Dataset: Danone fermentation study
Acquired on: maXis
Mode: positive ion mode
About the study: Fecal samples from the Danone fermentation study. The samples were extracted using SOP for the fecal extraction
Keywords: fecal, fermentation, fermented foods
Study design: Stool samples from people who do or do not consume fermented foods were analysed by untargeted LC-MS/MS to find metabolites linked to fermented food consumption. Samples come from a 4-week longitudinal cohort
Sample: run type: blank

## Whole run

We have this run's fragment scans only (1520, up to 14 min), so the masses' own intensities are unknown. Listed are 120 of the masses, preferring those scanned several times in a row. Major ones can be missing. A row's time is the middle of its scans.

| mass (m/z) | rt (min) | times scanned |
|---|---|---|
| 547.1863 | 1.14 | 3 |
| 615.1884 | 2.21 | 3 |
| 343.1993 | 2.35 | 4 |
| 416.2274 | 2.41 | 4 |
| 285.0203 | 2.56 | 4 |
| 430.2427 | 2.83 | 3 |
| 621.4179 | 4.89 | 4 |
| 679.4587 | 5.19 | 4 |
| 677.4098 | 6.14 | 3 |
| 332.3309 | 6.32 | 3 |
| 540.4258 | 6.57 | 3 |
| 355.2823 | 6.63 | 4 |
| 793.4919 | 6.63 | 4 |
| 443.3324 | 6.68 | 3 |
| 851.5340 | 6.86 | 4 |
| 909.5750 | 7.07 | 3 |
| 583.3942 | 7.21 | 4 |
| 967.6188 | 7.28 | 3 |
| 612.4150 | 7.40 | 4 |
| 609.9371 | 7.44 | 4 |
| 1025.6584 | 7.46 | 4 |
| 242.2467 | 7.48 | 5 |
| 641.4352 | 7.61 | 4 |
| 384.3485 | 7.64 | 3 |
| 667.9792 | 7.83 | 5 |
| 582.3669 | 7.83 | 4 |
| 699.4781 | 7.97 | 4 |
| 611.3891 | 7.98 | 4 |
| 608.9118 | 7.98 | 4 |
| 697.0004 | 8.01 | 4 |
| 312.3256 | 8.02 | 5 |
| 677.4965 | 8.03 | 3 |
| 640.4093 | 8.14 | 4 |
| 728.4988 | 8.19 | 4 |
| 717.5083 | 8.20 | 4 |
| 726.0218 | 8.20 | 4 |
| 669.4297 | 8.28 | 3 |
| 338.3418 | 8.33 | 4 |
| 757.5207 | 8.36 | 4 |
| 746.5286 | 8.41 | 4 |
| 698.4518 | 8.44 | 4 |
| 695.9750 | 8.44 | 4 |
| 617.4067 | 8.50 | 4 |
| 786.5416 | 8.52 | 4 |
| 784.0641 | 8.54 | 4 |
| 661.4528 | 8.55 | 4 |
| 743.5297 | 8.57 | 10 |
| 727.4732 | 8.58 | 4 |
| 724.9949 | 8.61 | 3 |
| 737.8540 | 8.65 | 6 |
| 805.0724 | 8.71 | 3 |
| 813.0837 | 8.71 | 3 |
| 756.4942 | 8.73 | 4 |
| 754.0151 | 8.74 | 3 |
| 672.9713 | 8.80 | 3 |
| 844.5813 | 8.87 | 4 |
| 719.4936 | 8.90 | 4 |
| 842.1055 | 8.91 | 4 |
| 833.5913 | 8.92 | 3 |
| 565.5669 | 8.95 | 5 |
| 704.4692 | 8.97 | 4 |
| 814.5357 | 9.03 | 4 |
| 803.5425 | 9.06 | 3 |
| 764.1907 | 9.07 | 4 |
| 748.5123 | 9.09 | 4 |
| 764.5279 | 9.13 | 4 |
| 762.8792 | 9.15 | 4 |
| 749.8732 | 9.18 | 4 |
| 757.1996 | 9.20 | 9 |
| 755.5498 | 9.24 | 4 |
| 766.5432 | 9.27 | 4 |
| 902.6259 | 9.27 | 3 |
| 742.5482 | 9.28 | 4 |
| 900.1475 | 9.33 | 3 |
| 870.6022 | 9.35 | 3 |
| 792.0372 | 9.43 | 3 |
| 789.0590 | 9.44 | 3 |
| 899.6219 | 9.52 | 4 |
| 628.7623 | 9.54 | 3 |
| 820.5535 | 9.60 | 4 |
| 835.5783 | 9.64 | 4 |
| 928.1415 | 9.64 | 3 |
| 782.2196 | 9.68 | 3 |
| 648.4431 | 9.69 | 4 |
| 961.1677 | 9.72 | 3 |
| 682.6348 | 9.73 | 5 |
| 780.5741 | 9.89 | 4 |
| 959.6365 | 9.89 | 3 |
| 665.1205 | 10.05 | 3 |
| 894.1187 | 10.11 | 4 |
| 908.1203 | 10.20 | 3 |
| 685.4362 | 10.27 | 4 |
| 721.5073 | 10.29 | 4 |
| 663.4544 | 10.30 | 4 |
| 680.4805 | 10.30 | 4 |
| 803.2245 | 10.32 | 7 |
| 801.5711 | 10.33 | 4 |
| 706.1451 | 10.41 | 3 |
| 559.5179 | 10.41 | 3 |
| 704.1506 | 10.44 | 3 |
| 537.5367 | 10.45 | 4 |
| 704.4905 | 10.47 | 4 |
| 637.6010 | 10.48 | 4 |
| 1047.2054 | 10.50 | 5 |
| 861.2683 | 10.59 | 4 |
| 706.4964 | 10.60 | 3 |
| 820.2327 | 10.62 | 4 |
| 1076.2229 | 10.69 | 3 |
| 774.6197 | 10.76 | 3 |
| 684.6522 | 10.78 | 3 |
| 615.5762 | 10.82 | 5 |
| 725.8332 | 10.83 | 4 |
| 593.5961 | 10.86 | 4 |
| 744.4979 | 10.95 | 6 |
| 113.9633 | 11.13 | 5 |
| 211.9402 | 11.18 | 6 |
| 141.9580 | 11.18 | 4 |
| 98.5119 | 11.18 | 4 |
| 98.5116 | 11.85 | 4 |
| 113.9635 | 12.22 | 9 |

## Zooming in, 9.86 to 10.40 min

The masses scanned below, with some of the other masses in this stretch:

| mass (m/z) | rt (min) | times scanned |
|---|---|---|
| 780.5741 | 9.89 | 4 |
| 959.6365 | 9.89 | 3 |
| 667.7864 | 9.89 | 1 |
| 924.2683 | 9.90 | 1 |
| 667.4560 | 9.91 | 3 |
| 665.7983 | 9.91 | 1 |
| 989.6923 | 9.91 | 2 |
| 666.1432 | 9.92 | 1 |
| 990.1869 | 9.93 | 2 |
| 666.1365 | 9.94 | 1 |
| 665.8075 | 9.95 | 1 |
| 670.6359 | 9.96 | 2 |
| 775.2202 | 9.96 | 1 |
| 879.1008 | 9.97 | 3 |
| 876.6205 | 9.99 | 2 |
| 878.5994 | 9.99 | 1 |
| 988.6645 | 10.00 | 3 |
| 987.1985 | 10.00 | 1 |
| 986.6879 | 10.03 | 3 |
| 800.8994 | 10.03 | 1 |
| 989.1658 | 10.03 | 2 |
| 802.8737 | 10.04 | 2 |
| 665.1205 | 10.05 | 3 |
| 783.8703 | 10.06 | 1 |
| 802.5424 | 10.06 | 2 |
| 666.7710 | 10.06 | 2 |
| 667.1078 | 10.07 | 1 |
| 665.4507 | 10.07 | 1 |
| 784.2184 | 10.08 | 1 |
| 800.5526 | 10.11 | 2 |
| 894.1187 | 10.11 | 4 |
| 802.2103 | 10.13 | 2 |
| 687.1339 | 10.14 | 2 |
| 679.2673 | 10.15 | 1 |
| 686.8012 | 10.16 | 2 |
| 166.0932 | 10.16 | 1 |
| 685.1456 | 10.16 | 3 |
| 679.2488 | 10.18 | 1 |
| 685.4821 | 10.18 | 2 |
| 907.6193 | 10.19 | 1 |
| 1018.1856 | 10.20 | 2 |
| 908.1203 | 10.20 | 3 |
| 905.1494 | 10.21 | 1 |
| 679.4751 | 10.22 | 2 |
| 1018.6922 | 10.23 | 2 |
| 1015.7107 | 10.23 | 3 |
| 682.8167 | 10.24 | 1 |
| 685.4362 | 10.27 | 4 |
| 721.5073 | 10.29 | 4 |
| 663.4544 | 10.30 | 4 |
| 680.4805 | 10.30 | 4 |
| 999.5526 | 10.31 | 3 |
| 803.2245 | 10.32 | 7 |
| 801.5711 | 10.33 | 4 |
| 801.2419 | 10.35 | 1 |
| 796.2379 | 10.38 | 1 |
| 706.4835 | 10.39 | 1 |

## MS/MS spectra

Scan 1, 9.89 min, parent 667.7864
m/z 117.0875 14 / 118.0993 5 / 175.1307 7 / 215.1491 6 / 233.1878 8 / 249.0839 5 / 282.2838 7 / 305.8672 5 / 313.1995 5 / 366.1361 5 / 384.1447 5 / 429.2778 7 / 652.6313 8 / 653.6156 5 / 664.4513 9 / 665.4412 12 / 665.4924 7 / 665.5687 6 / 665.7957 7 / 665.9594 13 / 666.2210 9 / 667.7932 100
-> Likely inorganic or metal-containing ion. A better scan would help confirm this. (p = 0.70)

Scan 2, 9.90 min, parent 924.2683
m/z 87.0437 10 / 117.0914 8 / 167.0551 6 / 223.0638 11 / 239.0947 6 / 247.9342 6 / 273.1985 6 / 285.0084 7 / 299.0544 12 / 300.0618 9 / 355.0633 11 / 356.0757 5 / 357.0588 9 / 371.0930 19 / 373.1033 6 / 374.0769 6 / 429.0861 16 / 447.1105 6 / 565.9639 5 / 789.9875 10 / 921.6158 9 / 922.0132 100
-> Likely siloxane background ion. A better scan would help confirm this. (p = 0.93)

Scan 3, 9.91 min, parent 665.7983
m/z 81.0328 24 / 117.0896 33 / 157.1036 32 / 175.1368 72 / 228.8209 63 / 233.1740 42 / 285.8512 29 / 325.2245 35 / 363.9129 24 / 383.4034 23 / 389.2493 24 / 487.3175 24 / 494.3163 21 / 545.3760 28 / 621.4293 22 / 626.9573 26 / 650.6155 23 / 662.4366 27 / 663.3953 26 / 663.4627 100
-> Likely inorganic or metal-containing ion. A better scan would help confirm this. (p = 0.74)

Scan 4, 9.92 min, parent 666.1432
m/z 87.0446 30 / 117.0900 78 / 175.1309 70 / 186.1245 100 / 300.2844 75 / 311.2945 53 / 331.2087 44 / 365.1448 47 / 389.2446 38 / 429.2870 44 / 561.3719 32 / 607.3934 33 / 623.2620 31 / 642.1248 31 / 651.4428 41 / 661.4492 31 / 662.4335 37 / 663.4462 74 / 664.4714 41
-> Likely inorganic or metal-containing ion. A better scan would help confirm this. (p = 0.78)

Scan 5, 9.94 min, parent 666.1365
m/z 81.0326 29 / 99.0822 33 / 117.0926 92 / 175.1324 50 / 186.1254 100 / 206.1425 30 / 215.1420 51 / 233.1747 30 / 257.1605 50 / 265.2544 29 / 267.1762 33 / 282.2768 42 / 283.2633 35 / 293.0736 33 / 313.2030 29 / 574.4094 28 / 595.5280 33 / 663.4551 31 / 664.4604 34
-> Likely inorganic or metal-containing ion. A better scan would help confirm this. (p = 0.75)

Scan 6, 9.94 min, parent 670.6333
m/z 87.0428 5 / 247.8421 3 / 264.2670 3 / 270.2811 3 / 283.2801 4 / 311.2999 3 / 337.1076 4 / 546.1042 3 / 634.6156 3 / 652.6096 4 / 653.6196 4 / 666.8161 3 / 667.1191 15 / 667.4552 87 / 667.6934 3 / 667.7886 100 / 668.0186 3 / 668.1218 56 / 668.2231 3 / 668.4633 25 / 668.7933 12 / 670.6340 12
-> Tentative composition C41H84NO5+. Much of the strong signal is not assigned to this ion.

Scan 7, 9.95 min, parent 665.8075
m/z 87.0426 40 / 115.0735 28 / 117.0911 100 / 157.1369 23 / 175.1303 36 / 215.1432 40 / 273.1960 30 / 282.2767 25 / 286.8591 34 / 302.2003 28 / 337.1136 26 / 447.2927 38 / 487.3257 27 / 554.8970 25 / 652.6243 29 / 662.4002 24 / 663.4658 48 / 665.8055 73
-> Likely inorganic or metal-containing ion. A better scan would help confirm this. (p = 0.69)

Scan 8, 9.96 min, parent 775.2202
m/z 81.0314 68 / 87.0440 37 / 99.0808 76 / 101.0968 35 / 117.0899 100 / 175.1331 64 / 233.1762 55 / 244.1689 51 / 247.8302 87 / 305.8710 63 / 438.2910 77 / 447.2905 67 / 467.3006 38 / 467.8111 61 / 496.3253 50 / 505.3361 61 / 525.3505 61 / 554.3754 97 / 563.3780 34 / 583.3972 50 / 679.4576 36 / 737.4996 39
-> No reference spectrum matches. No confident formula. Low-mass fragments fit 101.0968 C6H13O+, 99.0808 C6H11O+, 87.0440 C4H7O2+.

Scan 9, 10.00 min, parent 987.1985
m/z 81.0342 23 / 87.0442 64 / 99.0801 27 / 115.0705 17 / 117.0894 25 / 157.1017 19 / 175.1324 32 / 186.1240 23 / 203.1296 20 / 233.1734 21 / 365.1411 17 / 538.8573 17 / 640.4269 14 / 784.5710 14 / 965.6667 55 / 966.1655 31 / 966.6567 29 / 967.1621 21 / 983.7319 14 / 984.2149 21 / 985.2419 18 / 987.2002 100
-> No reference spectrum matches. No confident formula. Low-mass fragments fit 157.1017 C12H13+, 87.0442 C4H7O2+, 81.0342 C5H5O+.

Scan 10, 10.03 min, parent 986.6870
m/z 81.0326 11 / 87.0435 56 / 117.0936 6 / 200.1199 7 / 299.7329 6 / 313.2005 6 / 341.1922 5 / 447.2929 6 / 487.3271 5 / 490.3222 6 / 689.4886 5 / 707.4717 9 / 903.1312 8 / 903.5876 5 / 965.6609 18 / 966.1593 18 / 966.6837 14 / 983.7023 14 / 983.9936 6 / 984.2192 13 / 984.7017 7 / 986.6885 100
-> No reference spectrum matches. No confident formula. Mass differences fit HF to 966.6837. Low-mass fragments fit 87.0435 C4H7O2+.

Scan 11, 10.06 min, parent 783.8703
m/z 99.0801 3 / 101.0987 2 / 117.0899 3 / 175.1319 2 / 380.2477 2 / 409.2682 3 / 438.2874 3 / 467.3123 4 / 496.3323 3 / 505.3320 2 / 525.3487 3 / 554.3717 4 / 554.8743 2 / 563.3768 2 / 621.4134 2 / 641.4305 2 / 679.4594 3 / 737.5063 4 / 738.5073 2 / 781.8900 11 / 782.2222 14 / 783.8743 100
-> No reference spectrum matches. No confident formula.

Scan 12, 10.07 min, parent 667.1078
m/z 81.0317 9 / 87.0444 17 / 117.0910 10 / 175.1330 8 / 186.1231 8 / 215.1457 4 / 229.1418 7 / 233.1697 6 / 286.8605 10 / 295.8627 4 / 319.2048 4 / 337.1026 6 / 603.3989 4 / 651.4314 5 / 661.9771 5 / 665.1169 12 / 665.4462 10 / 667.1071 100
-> Likely inorganic or metal-containing ion. A better scan would help confirm this. (p = 0.77)

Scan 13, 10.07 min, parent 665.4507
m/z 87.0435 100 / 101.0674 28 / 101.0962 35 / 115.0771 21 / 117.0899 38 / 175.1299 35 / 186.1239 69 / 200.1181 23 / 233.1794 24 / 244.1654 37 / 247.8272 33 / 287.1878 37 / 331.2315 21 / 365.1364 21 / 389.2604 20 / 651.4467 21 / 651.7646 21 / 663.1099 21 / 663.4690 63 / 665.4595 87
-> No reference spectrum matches. No confident formula. Low-mass fragments fit 101.0962 C6H13O+, 87.0435 C4H7O2+.

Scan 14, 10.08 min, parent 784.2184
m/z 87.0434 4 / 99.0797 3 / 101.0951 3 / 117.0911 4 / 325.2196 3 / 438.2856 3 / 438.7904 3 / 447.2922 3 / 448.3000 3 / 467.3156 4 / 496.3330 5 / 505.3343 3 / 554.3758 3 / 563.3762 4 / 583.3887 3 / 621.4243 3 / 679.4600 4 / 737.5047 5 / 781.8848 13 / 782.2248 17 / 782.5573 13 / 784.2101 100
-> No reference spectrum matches. No confident formula. Low-mass fragments fit 117.0911 C6H13O2+, 87.0434 C4H7O2+.

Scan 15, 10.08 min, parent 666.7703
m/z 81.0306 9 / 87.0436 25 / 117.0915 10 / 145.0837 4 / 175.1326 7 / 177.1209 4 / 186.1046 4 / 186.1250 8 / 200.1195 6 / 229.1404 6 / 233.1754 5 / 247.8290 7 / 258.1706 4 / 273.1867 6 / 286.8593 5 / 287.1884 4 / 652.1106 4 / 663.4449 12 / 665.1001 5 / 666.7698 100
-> Likely inorganic or metal-containing ion. A better scan would help confirm this. (p = 0.67)

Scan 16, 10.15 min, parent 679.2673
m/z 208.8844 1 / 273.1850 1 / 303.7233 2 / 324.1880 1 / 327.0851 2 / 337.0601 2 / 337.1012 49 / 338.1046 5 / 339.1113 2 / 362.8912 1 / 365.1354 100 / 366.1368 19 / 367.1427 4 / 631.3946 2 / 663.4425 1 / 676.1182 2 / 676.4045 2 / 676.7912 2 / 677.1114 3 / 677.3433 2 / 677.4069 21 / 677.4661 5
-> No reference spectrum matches. Tentative formulas, best first: C27H43N4O16+, score 0.21.

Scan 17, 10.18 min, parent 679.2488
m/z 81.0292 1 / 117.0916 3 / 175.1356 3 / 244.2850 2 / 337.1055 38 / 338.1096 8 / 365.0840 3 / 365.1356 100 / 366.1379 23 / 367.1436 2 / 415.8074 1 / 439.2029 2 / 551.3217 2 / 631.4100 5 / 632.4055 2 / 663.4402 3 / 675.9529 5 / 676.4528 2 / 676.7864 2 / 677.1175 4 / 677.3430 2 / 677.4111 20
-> Tentative composition C35H35N8O5S+. A better scan would help confirm this. (p = 0.51).
Possible structures for C35H34N8O5S [M+H]+ (probability): [C-]#[N+]C(=Cc1cc2c(s1)-c1ccc(N(C)CCOC(=O)NCc3ccc(COc4nc(N)nc5nc[nH]c45)cc3)cc1C2(C)C)C(=O)OC: 0.12 | COC(=O)C(C#N)=Cc1cc2c(s1)-c1ccc(N(C)CCOC(=O)NCc3ccc(COc4nc(N)nc5nc[nH]c45)cc3)cc1C2(C)C: 0.06 | other: 0.82

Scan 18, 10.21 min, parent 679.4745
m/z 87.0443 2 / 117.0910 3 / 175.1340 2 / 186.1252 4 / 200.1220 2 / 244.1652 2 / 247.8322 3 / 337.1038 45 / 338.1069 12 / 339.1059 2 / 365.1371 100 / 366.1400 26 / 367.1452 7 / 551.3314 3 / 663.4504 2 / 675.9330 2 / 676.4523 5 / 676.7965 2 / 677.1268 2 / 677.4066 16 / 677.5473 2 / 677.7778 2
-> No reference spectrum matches. Tentative formulas, best first: C37H68NaO9+, score 0.11.

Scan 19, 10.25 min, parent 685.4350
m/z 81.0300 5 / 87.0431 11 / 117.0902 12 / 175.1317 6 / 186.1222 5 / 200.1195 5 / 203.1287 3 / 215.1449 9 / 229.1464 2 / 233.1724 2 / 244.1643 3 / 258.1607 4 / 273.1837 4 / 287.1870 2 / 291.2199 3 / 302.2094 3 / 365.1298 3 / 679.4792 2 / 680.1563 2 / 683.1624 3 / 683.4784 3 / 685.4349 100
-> Tentative composition C42H63NaO4P+. This ion alone may not settle the call.

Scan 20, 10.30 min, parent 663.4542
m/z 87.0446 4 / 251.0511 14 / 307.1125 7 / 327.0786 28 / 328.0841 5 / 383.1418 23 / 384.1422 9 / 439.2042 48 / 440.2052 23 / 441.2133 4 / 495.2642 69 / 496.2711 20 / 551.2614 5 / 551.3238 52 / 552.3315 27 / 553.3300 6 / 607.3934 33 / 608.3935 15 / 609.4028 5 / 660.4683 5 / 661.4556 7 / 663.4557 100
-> Neutral formula C42H63O4P ([M+H]+); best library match Tris(2,4-di-tert-butylphenyl)phosphate, SMILES CC(C)(C)c1ccc(OP(=O)(Oc2ccc(C(C)(C)C)cc2C(C)(C)C)Oc2ccc(C(C)(C)C)cc2C(C)(C)C)c(C(C)(C)C)c1. Belongs to Organic acids and derivatives / Organic phosphoric acids and derivatives.
Peaks: 663.4557 precursor | 609.4028 C38H58O4P+ | 607.3934 C38H56O4P+ | 496.2711 C30H41O4P+• | 495.2642 C30H40O4P+ | 439.2042 C26H32O4P+ | 383.1418 C22H24O4P+

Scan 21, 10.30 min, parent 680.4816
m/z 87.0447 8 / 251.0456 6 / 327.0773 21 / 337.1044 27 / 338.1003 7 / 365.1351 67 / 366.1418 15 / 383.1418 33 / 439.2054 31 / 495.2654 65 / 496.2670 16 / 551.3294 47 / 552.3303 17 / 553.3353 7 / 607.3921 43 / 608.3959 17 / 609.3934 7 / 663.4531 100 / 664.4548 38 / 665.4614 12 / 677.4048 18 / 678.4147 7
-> Appears at about the same time as scan 20, and the two masses fit one molecule, C42H63O4P, as [M+H]+ there and [M+NH4]+ here. Likely Tris(2,4-di-tert-butylphenyl)phosphate, CC(C)(C)c1ccc(OP(=O)(Oc2ccc(C(C)(C)C)cc2C(C)(C)C)Oc2ccc(C(C)(C)C)cc2C(C)(C)C)c(C(C)(C)C)c1 (C42H63O4P, [M+NH4]+). (p = 0.79). Likely class: Organic phosphoric acids and derivatives.
Peaks: 663.4531 C42H64O4P+ | 607.3921 C38H56O4P+ | 551.3294 C34H48O4P+ | 495.2654 C30H40O4P+ | 383.1418 C22H24O4P+ | 327.0773 C18H16O4P+ | 251.0456 C12H12O4P+
Possible structures for C42H63O4P [M+NH4]+ (probability): Tris(2,4-di-tert-butylphenyl)phosphate, CC(C)(C)c1ccc(OP(=O)(Oc2ccc(C(C)(C)C)cc2C(C)(C)C)Oc2ccc(C(C)(C)C)cc2C(C)(C)C)c(C(C)(C)C)c1: 0.79 | other: 0.21

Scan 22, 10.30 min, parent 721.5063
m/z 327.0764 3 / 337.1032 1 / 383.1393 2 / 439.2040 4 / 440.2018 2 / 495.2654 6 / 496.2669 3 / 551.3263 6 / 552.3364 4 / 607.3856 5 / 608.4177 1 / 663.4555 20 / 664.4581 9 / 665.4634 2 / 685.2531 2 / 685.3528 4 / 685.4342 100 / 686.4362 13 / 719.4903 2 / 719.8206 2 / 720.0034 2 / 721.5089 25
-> Tentative composition C44H70N2O4P+. This ion alone may not settle the call. Much of the strong signal is not assigned to this ion.

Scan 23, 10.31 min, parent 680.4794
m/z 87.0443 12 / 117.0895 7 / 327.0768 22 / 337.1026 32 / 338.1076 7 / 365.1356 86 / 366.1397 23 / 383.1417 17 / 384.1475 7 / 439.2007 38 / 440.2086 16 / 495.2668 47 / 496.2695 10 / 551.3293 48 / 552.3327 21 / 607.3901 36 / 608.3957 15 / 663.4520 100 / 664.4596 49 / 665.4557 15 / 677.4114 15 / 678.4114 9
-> Appears at about the same time as scan 20, and the two masses fit one molecule, C42H63O4P, as [M+H]+ there and [M+NH4]+ here. Likely Tris(2,4-di-tert-butylphenyl)phosphate, CC(C)(C)c1ccc(OP(=O)(Oc2ccc(C(C)(C)C)cc2C(C)(C)C)Oc2ccc(C(C)(C)C)cc2C(C)(C)C)c(C(C)(C)C)c1 (C42H63O4P, [M+NH4]+). (p = 0.79). Likely class: Organic phosphoric acids and derivatives.
Peaks: 664.4596 C42H65O4P+• | 663.4520 C42H64O4P+ | 607.3901 C38H56O4P+ | 551.3293 C34H48O4P+ | 495.2668 C30H40O4P+ | 440.2086 C26H33O4P+• | 439.2007 C26H32O4P+ | 383.1417 C22H24O4P+ | 327.0768 C18H16O4P+
Possible structures for C42H63O4P [M+NH4]+ (probability): Tris(2,4-di-tert-butylphenyl)phosphate, CC(C)(C)c1ccc(OP(=O)(Oc2ccc(C(C)(C)C)cc2C(C)(C)C)Oc2ccc(C(C)(C)C)cc2C(C)(C)C)c(C(C)(C)C)c1: 0.79 | other: 0.21

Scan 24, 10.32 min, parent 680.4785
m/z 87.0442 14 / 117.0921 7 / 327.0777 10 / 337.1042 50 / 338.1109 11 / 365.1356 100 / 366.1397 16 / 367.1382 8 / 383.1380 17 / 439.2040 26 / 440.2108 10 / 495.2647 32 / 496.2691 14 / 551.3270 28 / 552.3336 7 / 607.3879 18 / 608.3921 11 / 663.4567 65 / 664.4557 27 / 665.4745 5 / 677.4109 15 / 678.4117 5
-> Comes out with scan 20, and the two masses fit one molecule, C42H63O4P, as [M+H]+ there and [M+NH4]+ here. That would make the ion C42H67NO4P+.

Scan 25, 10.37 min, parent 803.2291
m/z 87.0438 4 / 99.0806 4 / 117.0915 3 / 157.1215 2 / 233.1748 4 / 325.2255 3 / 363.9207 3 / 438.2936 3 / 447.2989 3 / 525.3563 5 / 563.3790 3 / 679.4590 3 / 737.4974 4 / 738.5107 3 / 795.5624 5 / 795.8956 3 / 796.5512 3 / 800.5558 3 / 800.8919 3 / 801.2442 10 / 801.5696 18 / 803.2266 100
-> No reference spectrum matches. No confident formula. Low-mass fragments fit 117.0915 C6H13O2+, 99.0806 C6H11O+, 87.0438 C4H7O2+.

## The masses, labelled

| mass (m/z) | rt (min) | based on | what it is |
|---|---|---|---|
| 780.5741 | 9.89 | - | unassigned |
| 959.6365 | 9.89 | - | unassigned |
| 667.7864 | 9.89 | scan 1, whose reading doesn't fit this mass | unassigned |
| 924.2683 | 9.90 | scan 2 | probably a siloxane background ion |
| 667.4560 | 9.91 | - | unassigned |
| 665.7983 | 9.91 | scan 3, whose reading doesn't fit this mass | unassigned |
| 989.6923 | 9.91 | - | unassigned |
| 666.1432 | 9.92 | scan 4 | probably an inorganic or metal-containing ion |
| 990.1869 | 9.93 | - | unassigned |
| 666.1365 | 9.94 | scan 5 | probably an inorganic or metal-containing ion |
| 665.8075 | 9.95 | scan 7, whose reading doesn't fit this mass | unassigned |
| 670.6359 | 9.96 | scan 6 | tentatively C41H84NO5+ (the spectrum may be mixed) |
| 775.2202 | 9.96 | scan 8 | unassigned |
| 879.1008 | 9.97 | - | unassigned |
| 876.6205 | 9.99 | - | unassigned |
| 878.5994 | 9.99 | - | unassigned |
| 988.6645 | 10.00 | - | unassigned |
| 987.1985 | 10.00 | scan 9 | unassigned |
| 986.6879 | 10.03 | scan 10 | unassigned |
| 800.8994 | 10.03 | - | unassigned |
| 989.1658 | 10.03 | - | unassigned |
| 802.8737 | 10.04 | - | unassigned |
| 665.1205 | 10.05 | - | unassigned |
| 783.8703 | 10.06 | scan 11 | unassigned |
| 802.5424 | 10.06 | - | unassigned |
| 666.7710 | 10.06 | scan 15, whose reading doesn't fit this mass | unassigned |
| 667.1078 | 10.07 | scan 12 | probably an inorganic or metal-containing ion |
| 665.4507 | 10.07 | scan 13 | unassigned |
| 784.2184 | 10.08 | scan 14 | unassigned |
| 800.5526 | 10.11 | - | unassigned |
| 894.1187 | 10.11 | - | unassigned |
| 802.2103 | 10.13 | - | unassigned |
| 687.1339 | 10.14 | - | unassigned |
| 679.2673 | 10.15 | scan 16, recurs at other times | unassigned (perhaps background, or a peak's tail) |
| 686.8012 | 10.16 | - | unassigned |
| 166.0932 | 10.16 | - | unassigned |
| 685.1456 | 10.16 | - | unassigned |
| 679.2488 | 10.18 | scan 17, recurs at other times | tentatively C35H35N8O5S+ (perhaps background, or a peak's tail) |
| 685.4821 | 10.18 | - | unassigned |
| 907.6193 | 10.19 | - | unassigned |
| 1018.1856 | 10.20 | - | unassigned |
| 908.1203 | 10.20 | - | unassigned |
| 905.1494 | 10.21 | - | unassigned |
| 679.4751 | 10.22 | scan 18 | unassigned |
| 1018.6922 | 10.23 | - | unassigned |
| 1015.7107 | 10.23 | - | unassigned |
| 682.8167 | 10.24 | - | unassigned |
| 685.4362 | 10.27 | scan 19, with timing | probably [M+Na]+ of the molecule that gives 663.4544 (putatively Tris(2,4-di-tert-butylphenyl)phosphate), usually a lab contaminant |
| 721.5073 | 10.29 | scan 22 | tentatively C44H70N2O4P+ (the spectrum may be mixed) |
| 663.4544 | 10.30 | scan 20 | putatively Tris(2,4-di-tert-butylphenyl)phosphate, C42H63O4P [M+H]+, usually a lab contaminant |
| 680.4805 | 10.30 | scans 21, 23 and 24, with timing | probably [M+NH4]+ of the molecule that gives 663.4544 (putatively Tris(2,4-di-tert-butylphenyl)phosphate), usually a lab contaminant |
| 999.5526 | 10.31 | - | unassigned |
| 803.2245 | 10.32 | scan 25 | unassigned |
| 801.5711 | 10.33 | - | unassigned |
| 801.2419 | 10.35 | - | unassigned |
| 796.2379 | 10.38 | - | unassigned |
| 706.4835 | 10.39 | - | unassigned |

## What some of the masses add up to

- At 10.30 min, 3 masses probably come from one molecule, putatively Tris(2,4-di-tert-butylphenyl)phosphate (C42H63O4P), usually a lab contaminant: 663.4544 [M+H]+, 685.4362 [M+Na]+ and 680.4805 [M+NH4]+.